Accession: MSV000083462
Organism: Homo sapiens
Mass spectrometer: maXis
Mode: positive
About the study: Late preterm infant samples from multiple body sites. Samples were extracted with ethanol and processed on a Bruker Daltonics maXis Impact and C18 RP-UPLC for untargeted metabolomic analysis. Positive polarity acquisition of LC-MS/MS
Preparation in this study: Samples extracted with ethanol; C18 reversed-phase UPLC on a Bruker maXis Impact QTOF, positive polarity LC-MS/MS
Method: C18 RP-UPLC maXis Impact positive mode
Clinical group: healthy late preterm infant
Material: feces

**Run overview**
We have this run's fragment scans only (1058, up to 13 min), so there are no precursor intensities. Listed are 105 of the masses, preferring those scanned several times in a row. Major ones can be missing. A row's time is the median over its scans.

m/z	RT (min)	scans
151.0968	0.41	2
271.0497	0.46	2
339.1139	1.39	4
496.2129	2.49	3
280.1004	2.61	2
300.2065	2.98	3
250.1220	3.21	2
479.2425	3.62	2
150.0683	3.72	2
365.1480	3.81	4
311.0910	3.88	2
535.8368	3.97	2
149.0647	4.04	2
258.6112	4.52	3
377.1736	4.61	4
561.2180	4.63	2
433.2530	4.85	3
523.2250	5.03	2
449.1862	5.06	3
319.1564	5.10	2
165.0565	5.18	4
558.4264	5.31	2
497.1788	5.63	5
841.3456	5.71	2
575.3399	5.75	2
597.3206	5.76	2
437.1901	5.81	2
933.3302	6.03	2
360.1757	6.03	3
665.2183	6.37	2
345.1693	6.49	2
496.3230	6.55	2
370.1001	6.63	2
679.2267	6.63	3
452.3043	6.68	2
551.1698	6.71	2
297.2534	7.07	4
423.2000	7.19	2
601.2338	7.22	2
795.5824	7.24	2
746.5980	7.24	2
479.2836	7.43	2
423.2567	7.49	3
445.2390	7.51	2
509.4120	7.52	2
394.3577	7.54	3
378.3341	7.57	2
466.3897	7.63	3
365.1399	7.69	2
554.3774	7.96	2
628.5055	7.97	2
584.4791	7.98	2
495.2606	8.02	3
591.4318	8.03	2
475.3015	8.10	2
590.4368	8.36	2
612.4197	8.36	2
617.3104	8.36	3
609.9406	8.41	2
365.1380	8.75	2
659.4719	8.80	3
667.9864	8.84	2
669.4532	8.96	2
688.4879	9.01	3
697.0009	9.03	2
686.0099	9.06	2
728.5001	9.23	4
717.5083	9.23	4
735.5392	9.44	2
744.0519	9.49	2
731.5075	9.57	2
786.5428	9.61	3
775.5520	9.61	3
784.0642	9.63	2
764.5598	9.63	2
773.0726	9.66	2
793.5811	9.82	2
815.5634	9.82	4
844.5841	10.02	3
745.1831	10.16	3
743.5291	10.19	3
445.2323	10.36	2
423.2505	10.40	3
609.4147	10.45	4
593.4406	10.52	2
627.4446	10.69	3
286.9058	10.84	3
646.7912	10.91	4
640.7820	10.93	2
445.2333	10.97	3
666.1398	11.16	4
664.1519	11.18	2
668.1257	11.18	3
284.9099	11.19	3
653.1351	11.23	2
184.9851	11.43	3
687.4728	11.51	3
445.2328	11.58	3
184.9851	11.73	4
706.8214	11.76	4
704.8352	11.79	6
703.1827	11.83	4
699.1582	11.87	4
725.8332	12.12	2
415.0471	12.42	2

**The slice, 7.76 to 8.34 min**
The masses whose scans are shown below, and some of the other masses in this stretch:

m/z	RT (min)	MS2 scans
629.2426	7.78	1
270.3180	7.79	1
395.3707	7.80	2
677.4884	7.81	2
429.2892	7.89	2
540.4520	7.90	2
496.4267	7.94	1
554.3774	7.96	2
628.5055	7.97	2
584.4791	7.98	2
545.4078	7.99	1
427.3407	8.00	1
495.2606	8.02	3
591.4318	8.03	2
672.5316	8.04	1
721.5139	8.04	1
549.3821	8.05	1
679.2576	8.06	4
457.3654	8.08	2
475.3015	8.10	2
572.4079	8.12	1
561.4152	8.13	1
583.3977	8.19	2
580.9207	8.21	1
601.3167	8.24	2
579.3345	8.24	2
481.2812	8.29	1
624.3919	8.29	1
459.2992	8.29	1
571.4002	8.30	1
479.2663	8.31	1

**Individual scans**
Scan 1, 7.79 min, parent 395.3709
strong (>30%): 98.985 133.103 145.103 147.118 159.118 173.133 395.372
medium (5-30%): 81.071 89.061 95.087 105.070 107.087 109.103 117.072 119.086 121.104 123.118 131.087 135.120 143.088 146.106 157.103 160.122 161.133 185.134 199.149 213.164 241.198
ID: Ion C29H47+, likely [M+H-2H2O]+ of C29H50O2; structure open. Confidence 0.89. Class: Steroids and steroid derivatives.
Peak assignments: 395.372: C29H47+ (precursor); 241.198: C18H25+; 213.164: C16H21+; 199.149: C15H19+; 185.134: C14H17+; 173.133: C13H17+; 161.133: C12H17+; 159.118: C12H15+; 157.103: C12H13+; 147.118: C11H15+; 145.103: C11H13+; 133.103: C10H13+; 131.087: C10H11+; 123.118: C9H15+; 119.086: C9H11+; 117.072: C9H9+; 109.103: C8H13+; 107.087: C8H11+; 105.070: C8H9+; 95.087: C7H11+; 81.071: C6H9+

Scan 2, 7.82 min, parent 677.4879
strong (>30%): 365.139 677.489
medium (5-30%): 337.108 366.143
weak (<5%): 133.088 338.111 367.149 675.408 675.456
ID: Tentative composition C34H70NaO11+. This ion alone may not settle the call.

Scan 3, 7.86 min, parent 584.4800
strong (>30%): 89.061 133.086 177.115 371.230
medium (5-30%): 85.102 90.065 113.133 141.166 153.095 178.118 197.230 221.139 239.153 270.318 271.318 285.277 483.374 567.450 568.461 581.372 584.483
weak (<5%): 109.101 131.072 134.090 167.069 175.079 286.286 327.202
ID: Tentative composition C30H66NO9+. This scan alone may not settle the call. Confidence 0.62.
Peak assignments: 567.450: C30H63O9+ (loss of NH3); 371.230: C16H35O9+; 327.202: C14H31O8+; 285.277: C18H37O2+; 270.318: C18H40N+; 221.139: C10H21O5+; 167.069: C9H11O3+; 141.166: C10H21+; 133.086: C6H13O3+; 131.072: C6H11O3+; 113.133: C8H17+; 109.101: C8H13+; 89.061: C4H9O2+; 85.102: C6H13+

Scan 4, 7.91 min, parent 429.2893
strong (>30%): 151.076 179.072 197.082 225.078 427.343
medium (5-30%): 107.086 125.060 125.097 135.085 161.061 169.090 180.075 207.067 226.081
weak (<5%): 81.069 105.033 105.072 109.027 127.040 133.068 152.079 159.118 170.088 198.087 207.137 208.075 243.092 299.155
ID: Tentative composition C23H41O7+. This scan alone may not settle the call. Confidence 0.71.
Peak assignments: 225.078: C11H13O5+; 207.067: C11H11O4+; 197.082: C10H13O4+; 179.072: C10H11O3+; 161.061: C10H9O2+; 151.076: C9H11O2+; 125.097: C8H13O+; 125.060: C7H9O2+; 107.086: C8H11+

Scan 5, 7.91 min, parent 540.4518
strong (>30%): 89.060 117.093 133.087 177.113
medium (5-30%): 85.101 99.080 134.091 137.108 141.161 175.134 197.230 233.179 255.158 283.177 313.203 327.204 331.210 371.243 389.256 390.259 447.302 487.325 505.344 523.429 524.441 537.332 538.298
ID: [M+NH4]+ of C28H58O8; a weak lead is CCCCCCCCCCCCCCOCCOCCOCCOCCOCCOCCOCCO or something close to it. This scan alone may not settle the call. Confidence 0.55.
Peak assignments: 327.204: C14H31O8+; 283.177: C12H27O7+; 255.158: C14H23O4+; 175.134: C9H19O3+; 117.093: C6H13O2+; 99.080: C6H11O+; 85.101: C6H13+

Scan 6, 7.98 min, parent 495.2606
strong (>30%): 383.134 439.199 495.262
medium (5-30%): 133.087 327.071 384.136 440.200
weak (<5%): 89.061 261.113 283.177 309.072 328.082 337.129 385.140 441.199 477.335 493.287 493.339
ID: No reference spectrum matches. Ranked ion formulas (unconfirmed): C26H39O9+, score 0.32. Precursor loses C4H8 to 439.199.

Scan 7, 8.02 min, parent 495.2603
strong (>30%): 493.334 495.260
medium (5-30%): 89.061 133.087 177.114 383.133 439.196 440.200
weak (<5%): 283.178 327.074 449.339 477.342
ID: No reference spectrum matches. No confident formula. Precursor loses C4H8 to 439.196. By mass alone: 89.061 C4H9O2+.

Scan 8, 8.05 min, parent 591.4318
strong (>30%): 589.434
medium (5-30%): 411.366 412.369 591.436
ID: Tentative composition C35H59O7+. Some main peaks are unassigned, so the spectrum may be mixed.

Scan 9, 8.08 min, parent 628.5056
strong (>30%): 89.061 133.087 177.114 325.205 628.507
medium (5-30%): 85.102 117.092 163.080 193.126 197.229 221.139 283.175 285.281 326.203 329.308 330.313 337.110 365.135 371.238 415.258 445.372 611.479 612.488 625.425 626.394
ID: Ion C32H70NO10+, likely [M+NH4]+ of C32H66O10; structure open. This scan alone may not settle the call. Confidence 0.70.
Possible structures for C32H66O10 [M+NH4]+ (probability): CCCCCCCCCCCCCCOCCOCCOCCOCCOCCOCCOCCOCCOCCO (30%); CCCCCCCCOCCOCCOCCOCCOCCOCCOCCOCCOCCOCCCCCC (4%); CCCCCCCOCCOCCOCCOCCOCCOCCOCCOCCOCCOCCCCCCC (3%); something else (63%)
Peak assignments: 628.507: C32H70NO10+ (precursor); 611.479: C32H67O10+ (loss of NH3); 415.258: C18H39O10+; 285.281: C18H37O2+; 283.175: C12H27O7+; 221.139: C10H21O5+; 197.229: C14H29+; 177.114: C8H17O4+; 133.087: C6H13O3+; 117.092: C6H13O2+; 89.061: C4H9O2+; 85.102: C6H13+

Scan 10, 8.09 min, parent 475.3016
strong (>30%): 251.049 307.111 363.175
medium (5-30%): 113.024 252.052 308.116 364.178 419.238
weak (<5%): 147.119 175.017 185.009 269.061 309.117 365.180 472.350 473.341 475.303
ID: Ion C28H44O4P+, likely [M+H]+ of C28H43O4P; structure open. Confidence 0.89. Class: Organic phosphoric acids and derivatives.
Peak assignments: 475.303: C28H44O4P+ (precursor); 419.238: C24H36O4P+ (loss of C4H8); 363.175: C20H28O4P+; 307.111: C16H20O4P+

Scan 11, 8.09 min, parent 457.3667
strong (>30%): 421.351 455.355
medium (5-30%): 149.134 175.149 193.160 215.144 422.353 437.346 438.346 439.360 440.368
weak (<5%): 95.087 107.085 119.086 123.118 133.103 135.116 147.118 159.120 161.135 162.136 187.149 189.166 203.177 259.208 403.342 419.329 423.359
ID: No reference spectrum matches. Ranked ion formulas (unconfirmed): C30H49O3+, score 0.66. Under C30H49O3+: assigned ions: 439.360 C30H47O2+, 421.351 C30H45O+, 215.144 C15H19O+, 193.160 C13H21O+, 189.166 C14H21+, 187.149 C14H19+, 175.149 C13H19+, 149.134 C11H17+, 133.103 C10H13+, 95.087 C7H11+.

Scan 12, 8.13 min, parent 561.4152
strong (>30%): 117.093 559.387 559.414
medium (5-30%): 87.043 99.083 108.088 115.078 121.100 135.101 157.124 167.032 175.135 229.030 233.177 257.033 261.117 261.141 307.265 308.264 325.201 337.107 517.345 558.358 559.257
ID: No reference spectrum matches. No confident formula. By mass alone: 157.124 C9H17O2+, 135.101 C6H15O3+, 117.093 C6H13O2+, 87.043 C4H7O2+.

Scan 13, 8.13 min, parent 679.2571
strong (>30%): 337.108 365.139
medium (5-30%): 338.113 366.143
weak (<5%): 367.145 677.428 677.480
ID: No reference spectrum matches. Ranked ion formulas (unconfirmed): C33H43O15+, score 0.33.

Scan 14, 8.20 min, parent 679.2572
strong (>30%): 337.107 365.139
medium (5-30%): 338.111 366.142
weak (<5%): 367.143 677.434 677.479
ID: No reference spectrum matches. Ranked ion formulas (unconfirmed): C33H43O15+, score 0.27; C31H44NaO15+, score 0.10.

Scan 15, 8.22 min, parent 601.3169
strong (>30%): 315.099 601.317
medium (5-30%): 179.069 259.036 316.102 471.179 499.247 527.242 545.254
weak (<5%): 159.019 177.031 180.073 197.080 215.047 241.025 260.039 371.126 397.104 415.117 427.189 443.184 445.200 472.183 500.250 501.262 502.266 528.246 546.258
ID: Ion C28H51NaO10P+, likely [M+Na]+ of C28H51O10P; structure open. This scan alone may not settle the call. Confidence 0.77.
Peak assignments: 601.317: C28H51NaO10P+ (precursor); 545.254: C24H43NaO10P+ (loss of C4H8); 527.242: C24H41NaO9P+ (loss of C4H10O); 471.179: C20H33NaO9P+; 443.184: C19H33NaO8P+; 427.189: C19H33NaO7P+

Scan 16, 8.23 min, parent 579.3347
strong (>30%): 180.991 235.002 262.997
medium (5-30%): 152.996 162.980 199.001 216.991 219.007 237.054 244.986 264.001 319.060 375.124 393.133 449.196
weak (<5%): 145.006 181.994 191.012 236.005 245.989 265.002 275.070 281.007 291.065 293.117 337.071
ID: Appears at about the same time as scan 15, and together they fit one molecule, C28H51O10P, as [M+Na]+ there and [M+H]+ here. So this ion is probably C28H52O10P+.

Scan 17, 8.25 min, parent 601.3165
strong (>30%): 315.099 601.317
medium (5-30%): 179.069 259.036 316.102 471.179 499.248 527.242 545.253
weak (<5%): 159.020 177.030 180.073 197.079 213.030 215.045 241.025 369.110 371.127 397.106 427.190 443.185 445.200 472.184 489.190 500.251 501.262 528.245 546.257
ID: Ion C28H51NaO10P+, likely [M+Na]+ of C28H51O10P; structure open. This scan alone may not settle the call. Confidence 0.77.
Peak assignments: 601.317: C28H51NaO10P+ (precursor); 545.253: C24H43NaO10P+ (loss of C4H8); 527.242: C24H41NaO9P+ (loss of C4H10O); 471.179: C20H33NaO9P+

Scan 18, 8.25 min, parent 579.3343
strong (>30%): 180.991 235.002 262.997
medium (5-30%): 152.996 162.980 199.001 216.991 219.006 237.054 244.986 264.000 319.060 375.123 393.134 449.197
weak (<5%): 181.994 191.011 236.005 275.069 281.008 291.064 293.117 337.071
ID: Appears at about the same time as scan 15, and the two masses fit one molecule, C28H51O10P, as [M+Na]+ there and [M+H]+ here. The ion is then C28H52O10P+.
Possible structures for C28H51O10P [M+H]+ (probability): CCCCOC(=O)CC(C(=O)OCCCC)P(=O)(OCCCC)C(CC(=O)OCCCC)C(=O)OCCCC (in silico) (13%); something else (87%)
Peak assignments: 449.197: C20H34O9P+; 393.134: C16H26O9P+; 244.986: C8H6O7P+; 216.991: C7H6O6P+; 180.991: C4H6O6P+; 162.980: C4H4O5P+; 152.996: C3H6O5P+

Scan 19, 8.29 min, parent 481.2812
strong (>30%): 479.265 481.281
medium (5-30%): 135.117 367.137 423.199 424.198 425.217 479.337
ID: Tentative composition C32H37N2O2+. This scan alone may not settle the call.

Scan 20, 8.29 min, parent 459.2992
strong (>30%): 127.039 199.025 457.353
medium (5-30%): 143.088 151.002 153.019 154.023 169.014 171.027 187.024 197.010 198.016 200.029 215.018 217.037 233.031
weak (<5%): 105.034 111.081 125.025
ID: Ion C24H43O8+, likely [M+H]+ of C24H42O8; structure open. This scan alone may not settle the call. Confidence 0.76.
Possible structures for C24H42O8 [M+H]+ (probability): tetrabutyl butane-1,2,3,4-tetracarboxylate, CCCCOC(=O)CC(C(=O)OCCCC)C(CC(=O)OCCCC)C(=O)OCCCC (27%); tetrakis(2-methylpropyl) butane-1,2,3,4-tetracarboxylate, CC(C)COC(=O)CC(C(=O)OCC(C)C)C(CC(=O)OCC(C)C)C(=O)OCC(C)C (9%); tetrabutan-2-yl butane-1,2,3,4-tetracarboxylate, CCC(C)OC(=O)CC(C(=O)OC(C)CC)C(CC(=O)OC(C)CC)C(=O)OC(C)CC (3%); something else (61%)
Peak assignments: 233.031: C8H9O8+; 217.037: C8H9O7+; 215.018: C8H7O7+; 199.025: C8H7O6+; 197.010: C8H5O6+; 187.024: C7H7O6+; 171.027: C7H7O5+; 169.014: C7H5O5+; 153.019: C7H5O4+; 127.039: C6H7O3+; 125.025: C6H5O3+; 111.081: C7H11O+; 105.034: C7H5O+

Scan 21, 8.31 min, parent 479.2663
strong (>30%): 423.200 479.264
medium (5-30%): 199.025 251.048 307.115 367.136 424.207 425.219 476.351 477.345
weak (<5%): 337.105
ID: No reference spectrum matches. Ranked ion formulas (unconfirmed): C26H39O8+, score 0.23. Precursor loses C4H8 to 423.200.

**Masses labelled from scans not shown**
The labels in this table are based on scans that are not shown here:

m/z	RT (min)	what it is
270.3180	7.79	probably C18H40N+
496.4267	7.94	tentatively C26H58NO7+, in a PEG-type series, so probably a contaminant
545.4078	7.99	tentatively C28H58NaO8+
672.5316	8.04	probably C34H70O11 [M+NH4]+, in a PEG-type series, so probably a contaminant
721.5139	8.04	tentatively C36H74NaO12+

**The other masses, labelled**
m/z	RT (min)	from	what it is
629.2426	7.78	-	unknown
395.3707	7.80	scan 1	probably C29H50O2 [M+H-2H2O]+
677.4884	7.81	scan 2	tentatively C34H70NaO11+
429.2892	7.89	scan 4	tentatively C23H41O7+
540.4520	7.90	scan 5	tentatively CCCCCCCCCCCCCCOCCOCCOCCOCCOCCOCCOCCO or an isomer, C28H58O8 [M+NH4]+, usually a lab contaminant
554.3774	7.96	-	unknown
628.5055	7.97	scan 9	probably C32H66O10 [M+NH4]+, in a PEG-type series, so probably a contaminant
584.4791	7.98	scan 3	tentatively C30H66NO9+, in a PEG-type series, so probably a contaminant
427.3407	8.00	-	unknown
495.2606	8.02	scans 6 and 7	unknown
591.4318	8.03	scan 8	tentatively C35H59O7+ (the spectrum may be mixed)
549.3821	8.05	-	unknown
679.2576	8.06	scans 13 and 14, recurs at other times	unknown (perhaps background, or a peak's tail)
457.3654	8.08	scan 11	unknown
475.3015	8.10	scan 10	probably C28H43O4P [M+H]+
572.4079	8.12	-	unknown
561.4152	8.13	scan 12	unknown
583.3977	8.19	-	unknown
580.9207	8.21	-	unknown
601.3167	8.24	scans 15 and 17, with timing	probably [M+Na]+ of the molecule that gives 579.3345 (C28H51O10P)
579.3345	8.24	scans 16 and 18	probably C28H51O10P [M+H]+
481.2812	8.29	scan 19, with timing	tentatively C32H37N2O2+, though it may just be [M+Na]+ of the molecule that gives 459.2992 (C24H42O8)
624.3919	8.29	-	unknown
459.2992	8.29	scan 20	probably C24H42O8 [M+H]+
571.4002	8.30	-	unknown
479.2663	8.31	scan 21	unknown

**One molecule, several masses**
- At 8.24 min, 2 masses probably come from one molecule, C28H51O10P: 579.3345 [M+H]+ and 601.3167 [M+Na]+.